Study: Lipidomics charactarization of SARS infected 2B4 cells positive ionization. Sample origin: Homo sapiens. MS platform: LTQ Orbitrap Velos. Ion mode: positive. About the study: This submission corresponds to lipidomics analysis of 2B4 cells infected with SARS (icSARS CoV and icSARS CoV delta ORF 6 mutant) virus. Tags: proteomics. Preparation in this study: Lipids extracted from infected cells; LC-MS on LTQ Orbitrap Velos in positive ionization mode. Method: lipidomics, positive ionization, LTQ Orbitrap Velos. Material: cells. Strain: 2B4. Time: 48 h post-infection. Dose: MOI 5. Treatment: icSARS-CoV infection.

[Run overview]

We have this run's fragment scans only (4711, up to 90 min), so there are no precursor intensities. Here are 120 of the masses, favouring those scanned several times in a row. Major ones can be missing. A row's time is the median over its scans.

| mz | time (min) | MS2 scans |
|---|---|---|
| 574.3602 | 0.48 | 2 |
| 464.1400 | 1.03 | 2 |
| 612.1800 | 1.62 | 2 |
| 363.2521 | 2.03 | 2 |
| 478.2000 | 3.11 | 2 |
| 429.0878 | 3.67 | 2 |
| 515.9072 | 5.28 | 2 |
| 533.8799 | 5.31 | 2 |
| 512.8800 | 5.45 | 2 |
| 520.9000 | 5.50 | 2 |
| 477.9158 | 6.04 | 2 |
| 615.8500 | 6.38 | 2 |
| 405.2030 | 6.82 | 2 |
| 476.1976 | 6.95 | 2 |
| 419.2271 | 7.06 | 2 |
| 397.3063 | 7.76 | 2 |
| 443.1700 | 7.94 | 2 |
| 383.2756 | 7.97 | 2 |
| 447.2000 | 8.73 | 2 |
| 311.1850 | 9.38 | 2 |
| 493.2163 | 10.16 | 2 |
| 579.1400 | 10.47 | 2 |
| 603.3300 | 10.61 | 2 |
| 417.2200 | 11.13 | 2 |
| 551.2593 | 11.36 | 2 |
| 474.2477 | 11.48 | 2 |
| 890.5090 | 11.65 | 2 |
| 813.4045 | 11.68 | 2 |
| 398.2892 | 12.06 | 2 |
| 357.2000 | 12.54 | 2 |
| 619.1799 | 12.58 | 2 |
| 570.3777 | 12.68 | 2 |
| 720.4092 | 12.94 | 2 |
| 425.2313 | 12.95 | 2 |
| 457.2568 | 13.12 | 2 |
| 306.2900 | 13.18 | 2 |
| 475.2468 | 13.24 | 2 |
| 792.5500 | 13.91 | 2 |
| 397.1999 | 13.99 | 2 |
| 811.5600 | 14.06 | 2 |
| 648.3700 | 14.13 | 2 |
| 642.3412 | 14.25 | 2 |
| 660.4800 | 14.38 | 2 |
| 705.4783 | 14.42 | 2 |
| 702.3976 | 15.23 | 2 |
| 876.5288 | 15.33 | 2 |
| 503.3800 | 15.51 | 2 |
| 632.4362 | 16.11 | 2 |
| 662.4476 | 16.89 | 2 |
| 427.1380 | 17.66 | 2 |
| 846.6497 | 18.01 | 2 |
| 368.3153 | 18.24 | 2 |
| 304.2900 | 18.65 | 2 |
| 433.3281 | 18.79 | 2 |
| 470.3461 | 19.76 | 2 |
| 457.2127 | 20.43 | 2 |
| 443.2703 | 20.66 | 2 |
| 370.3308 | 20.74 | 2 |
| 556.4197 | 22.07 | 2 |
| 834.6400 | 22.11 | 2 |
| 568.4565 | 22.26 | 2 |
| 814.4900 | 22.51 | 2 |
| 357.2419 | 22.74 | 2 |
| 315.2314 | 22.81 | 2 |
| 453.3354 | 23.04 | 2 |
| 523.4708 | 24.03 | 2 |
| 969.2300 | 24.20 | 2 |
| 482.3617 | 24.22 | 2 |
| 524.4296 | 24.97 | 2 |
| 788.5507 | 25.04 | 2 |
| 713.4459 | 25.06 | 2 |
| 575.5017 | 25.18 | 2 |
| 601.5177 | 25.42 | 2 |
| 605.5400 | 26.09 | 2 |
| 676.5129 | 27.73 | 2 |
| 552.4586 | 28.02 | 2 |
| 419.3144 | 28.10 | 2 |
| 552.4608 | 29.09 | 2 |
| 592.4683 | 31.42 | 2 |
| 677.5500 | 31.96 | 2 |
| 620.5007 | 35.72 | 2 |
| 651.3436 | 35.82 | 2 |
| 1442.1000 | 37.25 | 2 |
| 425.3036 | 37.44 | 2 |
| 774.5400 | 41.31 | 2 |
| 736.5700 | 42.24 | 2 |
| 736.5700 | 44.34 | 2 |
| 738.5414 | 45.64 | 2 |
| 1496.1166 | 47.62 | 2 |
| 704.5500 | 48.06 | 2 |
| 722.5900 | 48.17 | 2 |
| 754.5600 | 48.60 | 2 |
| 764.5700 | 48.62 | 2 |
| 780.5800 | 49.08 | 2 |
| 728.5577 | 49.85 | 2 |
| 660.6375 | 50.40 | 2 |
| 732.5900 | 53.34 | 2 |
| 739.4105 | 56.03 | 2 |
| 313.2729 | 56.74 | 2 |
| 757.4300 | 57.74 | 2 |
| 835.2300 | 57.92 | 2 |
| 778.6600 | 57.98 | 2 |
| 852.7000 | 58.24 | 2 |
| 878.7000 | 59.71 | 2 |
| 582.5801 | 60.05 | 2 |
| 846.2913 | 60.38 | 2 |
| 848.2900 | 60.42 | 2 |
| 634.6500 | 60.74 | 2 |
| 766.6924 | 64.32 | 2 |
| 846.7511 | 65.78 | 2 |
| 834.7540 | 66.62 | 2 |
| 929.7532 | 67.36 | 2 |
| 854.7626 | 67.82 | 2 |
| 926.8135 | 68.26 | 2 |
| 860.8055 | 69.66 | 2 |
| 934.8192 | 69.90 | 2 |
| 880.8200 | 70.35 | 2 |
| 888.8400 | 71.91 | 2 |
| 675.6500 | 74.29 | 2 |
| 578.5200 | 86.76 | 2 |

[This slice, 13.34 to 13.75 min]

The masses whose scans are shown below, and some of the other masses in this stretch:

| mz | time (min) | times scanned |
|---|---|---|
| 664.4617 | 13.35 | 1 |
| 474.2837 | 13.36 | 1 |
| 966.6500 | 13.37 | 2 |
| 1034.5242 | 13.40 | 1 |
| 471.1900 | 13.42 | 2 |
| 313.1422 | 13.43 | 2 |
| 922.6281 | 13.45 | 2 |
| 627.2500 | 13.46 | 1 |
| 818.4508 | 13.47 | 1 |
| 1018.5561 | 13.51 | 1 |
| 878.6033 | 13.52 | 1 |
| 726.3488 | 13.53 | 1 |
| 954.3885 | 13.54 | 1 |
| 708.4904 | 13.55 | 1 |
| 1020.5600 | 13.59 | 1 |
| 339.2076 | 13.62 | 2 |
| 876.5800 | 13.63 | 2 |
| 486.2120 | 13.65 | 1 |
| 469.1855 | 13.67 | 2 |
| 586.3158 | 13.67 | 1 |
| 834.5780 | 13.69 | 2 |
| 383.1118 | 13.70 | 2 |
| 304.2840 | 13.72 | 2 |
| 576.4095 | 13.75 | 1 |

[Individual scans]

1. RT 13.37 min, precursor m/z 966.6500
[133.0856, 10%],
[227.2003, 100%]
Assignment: Likely formula C46H92O19 ([M+NH4]+, ion C46H96NO19+).
Possible structures for C46H92O19 [M+NH4]+ (probability): 19% CCCCCCCCCCCC(=O)OCCOCCOCCOCCOCCOCCOCCOCCOCCOCCOCCOCCOCCOCCOCCOCCOCCO (in silico); 81% other
Peak assignments: 133.0856 C6H13O3+; 227.2003 C14H27O2+

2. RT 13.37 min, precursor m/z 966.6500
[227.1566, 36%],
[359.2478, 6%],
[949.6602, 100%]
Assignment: The ion is C46H96NO19+. This scan alone may not settle the call.

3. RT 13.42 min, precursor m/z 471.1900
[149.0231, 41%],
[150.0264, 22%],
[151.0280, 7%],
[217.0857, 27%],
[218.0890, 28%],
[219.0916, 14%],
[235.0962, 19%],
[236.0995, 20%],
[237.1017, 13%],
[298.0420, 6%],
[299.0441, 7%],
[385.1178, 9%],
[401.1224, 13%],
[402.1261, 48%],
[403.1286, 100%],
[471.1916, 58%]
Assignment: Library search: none. Tentative formulas, best first: C28H27N2O5+ 0.45. Mass differences fit C5H8 to 403.1286.

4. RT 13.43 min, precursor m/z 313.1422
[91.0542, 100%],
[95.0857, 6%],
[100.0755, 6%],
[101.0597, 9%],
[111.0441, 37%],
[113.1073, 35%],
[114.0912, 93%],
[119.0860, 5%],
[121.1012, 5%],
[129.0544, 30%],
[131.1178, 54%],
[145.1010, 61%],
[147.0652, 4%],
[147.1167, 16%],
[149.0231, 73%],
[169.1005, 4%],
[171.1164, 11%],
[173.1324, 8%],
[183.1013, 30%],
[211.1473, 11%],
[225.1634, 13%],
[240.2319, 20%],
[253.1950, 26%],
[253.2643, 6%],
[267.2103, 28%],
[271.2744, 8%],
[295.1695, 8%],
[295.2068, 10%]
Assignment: Likely formula C19H20O4 ([M+H]+, ion C19H21O4+). Class: Benzene and substituted derivatives.
Possible structures for C19H20O4 [M+H]+ (probability): 18% Benzyl butyl phthalate, CCCCOC(=O)c1ccccc1C(=O)OCc1ccccc1; 4% 2-(1-phenylpentoxycarbonyl)benzoic acid, CCCCC(OC(=O)c1ccccc1C(=O)O)c1ccccc1; 78% other
Peak assignments: 91.0542 C7H7+; 95.0857 C7H11+; 101.0597 C5H9O2+; 111.0441 C6H7O2+; 119.0860 C9H11+; 121.1012 C9H13+; 129.0544 C6H9O3+; 145.1010 C11H13+; 147.0652 C6H11O4+; 147.1167 C11H15+; 149.0231 C8H5O3+; 169.1005 C13H13+; 171.1164 C13H15+; 173.1324 C13H17+; 183.1013 C10H15O3+; 211.1473 C16H19+; 225.1634 C17H21+ (loss of C2O4)

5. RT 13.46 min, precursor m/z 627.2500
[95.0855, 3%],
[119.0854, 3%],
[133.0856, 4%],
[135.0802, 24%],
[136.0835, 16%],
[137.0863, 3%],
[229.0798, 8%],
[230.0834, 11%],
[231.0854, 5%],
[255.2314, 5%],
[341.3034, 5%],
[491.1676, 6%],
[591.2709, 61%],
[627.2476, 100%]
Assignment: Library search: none. No formula scored well. By mass alone: 135.0802 C9H11O+, 133.0856 C6H13O3+, 95.0855 C7H11+.

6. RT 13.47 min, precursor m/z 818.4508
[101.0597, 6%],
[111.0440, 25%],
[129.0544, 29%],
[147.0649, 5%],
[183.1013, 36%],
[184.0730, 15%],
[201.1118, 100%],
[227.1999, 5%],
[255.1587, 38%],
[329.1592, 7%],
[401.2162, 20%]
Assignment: Likely formula C40H64O16 ([M+NH4]+, ion C40H68NO16+).
Possible structures for C40H64O16 [M+NH4]+ (probability): 36% O=C1CCCCC(=O)OCCCCOC(=O)CCCCC(=O)OCCCCOC(=O)CCCCC(=O)OCCCCOC(=O)CCCCC(=O)OCCCCO1; 64% other
Peak assignments: 101.0597 C5H9O2+; 111.0440 C6H7O2+; 129.0544 C6H9O3+; 147.0649 C6H11O4+; 183.1013 C10H15O3+; 201.1118 C10H17O4+; 227.1999 C14H27O2+; 255.1587 C14H23O4+; 329.1592 C16H25O7+; 401.2162 C20H33O8+

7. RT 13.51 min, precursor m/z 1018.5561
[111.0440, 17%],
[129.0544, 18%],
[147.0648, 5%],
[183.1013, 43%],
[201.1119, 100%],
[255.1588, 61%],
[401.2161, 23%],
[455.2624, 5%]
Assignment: Likely formula C50H80O20 ([M+NH4]+, ion C50H84NO20+).
Possible structures for C50H80O20 [M+NH4]+ (probability): 13% O=C1CCCCC(=O)OCCCCOC(=O)CCCCC(=O)OCCCCOC(=O)CCCCC(=O)OCCCCOC(=O)CCCCC(=O)OCCCCOC(=O)CCCCC(=O)OCCCCO1; 87% other
Peak assignments: 111.0440 C6H7O2+; 129.0544 C6H9O3+; 147.0648 C6H11O4+; 183.1013 C10H15O3+; 201.1119 C10H17O4+; 255.1588 C14H23O4+; 401.2161 C20H33O8+; 455.2624 C24H39O8+

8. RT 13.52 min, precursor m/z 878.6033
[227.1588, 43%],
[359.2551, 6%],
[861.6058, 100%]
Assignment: The ion is C42H88NO17+. This scan alone may not settle the call.

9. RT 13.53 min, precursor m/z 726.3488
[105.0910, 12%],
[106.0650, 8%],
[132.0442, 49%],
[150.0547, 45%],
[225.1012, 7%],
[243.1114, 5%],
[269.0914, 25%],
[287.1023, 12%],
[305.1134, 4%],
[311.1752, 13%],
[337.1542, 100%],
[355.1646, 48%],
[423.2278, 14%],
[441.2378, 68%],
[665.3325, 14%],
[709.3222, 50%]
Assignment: Ion formula probably C40H48N5O8+.
Peak assignments: 105.0910 C5H13O2+; 106.0650 C7H8N+; 132.0442 C8H6NO+; 150.0547 C8H8NO2+; 225.1012 C14H13N2O+; 269.0914 C15H13N2O3+; 287.1023 C15H15N2O4+; 305.1134 C15H17N2O5+; 311.1752 C19H23N2O2+; 337.1542 C20H21N2O3+; 355.1646 C20H23N2O4+; 423.2278 C25H31N2O4+; 441.2378 C25H33N2O5+; 665.3325 C39H45N4O6+ (loss of CH3NO2); 709.3222 C40H45N4O8+ (loss of NH3)

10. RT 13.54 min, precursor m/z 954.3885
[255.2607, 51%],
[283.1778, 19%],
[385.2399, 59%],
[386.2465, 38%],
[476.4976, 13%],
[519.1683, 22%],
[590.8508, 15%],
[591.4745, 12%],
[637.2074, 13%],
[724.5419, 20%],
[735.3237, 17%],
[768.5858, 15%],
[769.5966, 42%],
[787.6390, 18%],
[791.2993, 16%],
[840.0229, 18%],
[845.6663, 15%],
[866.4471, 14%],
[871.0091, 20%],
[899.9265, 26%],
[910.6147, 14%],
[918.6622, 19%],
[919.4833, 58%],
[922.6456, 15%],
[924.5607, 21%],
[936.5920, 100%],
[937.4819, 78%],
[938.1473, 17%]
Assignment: Ion formula probably C52H60NO16+. This ion alone may not settle the call. Much of the strong signal is not assigned to this ion.

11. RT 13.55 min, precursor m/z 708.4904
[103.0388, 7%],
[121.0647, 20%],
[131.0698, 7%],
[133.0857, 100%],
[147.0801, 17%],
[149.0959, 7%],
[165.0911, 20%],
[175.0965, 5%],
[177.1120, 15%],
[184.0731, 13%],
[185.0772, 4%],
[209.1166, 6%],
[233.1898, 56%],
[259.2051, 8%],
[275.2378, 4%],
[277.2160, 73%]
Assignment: Likely formula C36H66O12 ([M+NH4]+, ion C36H70NO12+).
Possible structures for C36H66O12 [M+NH4]+ (probability): 44% Octoxynol-11, CC(C)(C)CC(C)(C)c1ccc(OCCOCCOCCOCCOCCOCCOCCOCCOCCOCCOCCO)cc1; 20% CCCCCCCCc1ccc(OCCOCCOCCOCCOCCOCCOCCOCCOCCOCCOCCO)cc1; 36% other
Peak assignments: 103.0388 C4H7O3+; 121.0647 C8H9O+; 131.0698 C6H11O3+; 133.0857 C6H13O3+; 147.0801 C10H11O+; 149.0959 C10H13O+; 165.0911 C10H13O2+; 175.0965 C8H15O4+; 177.1120 C8H17O4+; 209.1166 C12H17O3+; 233.1898 C16H25O+; 259.2051 C18H27O+; 275.2378 C19H31O+; 277.2160 C18H29O2+

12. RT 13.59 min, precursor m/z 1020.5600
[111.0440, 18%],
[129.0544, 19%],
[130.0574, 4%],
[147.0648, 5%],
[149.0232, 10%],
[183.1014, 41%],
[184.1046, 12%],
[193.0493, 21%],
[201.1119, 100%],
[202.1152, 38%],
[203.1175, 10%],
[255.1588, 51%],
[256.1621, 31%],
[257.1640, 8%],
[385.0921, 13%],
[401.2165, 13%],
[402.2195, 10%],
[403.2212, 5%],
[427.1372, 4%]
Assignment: Ion formula probably C50H84NO20+. The selected precursor is its M+2 isotope peak.

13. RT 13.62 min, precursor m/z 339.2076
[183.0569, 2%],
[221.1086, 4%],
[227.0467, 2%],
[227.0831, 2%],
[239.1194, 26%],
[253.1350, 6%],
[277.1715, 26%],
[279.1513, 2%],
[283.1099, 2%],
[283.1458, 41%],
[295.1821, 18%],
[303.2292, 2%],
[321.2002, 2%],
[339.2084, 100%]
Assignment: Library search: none. Tentative formulas, best first: C19H32O3P+ 0.30; C20H32ClO2+ 0.14. Mass differences fit C4H8 to 283.1458.

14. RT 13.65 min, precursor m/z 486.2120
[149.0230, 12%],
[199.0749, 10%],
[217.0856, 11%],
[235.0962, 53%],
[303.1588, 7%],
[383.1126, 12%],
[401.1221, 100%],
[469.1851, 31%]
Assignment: Ion formula probably C26H32NO8+.
Peak assignments: 149.0230 C8H5O3+; 199.0749 C13H11O2+; 217.0856 C13H13O3+; 235.0962 C13H15O4+; 303.1588 C18H23O4+; 383.1126 C21H19O7+; 401.1221 C21H21O8+ (loss of C5H11N); 469.1851 C26H29O8+ (loss of NH3)

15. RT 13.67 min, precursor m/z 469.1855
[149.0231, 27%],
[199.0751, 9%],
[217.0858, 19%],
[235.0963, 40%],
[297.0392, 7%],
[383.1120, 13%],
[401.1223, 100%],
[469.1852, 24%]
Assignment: Likely formula C26H28O8 ([M+H]+, ion C26H29O8+).
Possible structures for C26H28O8 [M+H]+ (probability): 27% CC1(C)COC(=O)c2ccc(cc2)C(=O)OCC(C)(C)COC(=O)c2ccc(cc2)C(=O)OC1; 18% CC1(C)COC(=O)c2cccc(c2)C(=O)OCC(C)(C)COC(=O)c2cccc(c2)C(=O)OC1; 11% CC1(C)COC(=O)c2ccccc2C(=O)OCC(C)(C)COC(=O)c2ccccc2C(=O)OC1; 9% O=C1OCCCCCOC(=O)c2ccc(cc2)C(=O)OCCCCCOC(=O)c2ccc1cc2; 35% other
Peak assignments: 149.0231 C8H5O3+; 199.0751 C13H11O2+; 217.0858 C13H13O3+; 235.0963 C13H15O4+; 297.0392 C16H9O6+; 383.1120 C21H19O7+ (loss of C5H10O); 401.1223 C21H21O8+ (loss of C5H8); 469.1852 C26H29O8+ (precursor)

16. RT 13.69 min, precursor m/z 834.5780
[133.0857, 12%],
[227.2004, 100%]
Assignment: [M+NH4]+ of C40H80O16; a weak lead is CCCCCCCCCCCC(=O)OCCOCCOCCOCCOCCOCCOCCOCCOCCOCCOCCOCCOCCOCCO or something close to it.
Peak assignments: 133.0857 C6H13O3+; 227.2004 C14H27O2+

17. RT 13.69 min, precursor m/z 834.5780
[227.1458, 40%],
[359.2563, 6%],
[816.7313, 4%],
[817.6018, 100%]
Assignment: Ion formula probably C40H84NO16+. This scan alone may not settle the call. Much of the strong signal is not assigned to this ion.

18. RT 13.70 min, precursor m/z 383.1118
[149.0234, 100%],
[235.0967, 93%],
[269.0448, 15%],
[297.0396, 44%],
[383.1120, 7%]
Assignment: Ion formula probably C21H19O7+.
Peak assignments: 149.0234 C8H5O3+; 235.0967 C13H15O4+; 269.0448 C15H9O5+; 297.0396 C16H9O6+ (loss of C5H10O); 383.1120 C21H19O7+ (precursor)

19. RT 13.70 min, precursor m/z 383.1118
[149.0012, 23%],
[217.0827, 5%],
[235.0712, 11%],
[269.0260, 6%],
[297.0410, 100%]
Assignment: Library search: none. No formula scored well.

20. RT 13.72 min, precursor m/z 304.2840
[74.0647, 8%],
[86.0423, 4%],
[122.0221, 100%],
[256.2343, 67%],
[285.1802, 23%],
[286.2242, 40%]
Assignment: Ion formula probably C17H38NO3+. This scan alone may not settle the call. Much of the strong signal is not assigned to this ion.

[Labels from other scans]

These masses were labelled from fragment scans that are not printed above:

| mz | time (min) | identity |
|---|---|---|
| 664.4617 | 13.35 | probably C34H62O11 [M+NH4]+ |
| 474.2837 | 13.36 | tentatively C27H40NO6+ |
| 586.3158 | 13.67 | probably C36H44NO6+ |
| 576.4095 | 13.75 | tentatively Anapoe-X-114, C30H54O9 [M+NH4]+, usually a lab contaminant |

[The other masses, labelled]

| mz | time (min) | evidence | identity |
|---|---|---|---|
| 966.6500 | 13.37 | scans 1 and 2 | probably C46H92O19 [M+NH4]+ |
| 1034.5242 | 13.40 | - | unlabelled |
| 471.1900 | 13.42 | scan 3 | unlabelled |
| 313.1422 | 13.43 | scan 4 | probably C19H20O4 [M+H]+ |
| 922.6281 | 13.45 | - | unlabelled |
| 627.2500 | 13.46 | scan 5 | unlabelled |
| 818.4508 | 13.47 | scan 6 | probably C40H64O16 [M+NH4]+ |
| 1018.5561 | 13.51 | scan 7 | probably C50H80O20 [M+NH4]+ |
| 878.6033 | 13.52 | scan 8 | probably C42H88NO17+ |
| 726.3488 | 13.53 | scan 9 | tentatively C40H48N5O8+ |
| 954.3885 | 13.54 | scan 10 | tentatively C52H60NO16+ (the spectrum may be mixed) |
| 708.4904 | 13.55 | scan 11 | probably C36H66O12 [M+NH4]+ |
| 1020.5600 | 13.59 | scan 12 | perhaps an isotope peak of C50H84NO20+ |
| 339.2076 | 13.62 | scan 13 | unlabelled |
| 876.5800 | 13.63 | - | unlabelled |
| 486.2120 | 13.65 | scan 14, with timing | probably [M+NH4]+ of the molecule that gives 469.1855 (C26H28O8) |
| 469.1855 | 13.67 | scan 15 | probably C26H28O8 [M+H]+ |
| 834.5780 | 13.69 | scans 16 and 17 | tentatively CCCCCCCCCCCC(=O)OCCOCCOCCOCCOCCOCCOCCOCCOCCOCCOCCOCCOCCOCCO or an isomer, C40H80O16 [M+NH4]+, usually a lab contaminant |
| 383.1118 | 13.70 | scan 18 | tentatively C21H19O7+ |
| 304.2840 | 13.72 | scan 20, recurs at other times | tentatively C17H38NO3+ (the spectrum may be mixed) (perhaps background, or a peak's tail) |

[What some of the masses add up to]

- At 13.67 min, 2 masses probably come from one molecule, C26H28O8: 469.1855 [M+H]+ and 486.2120 [M+NH4]+.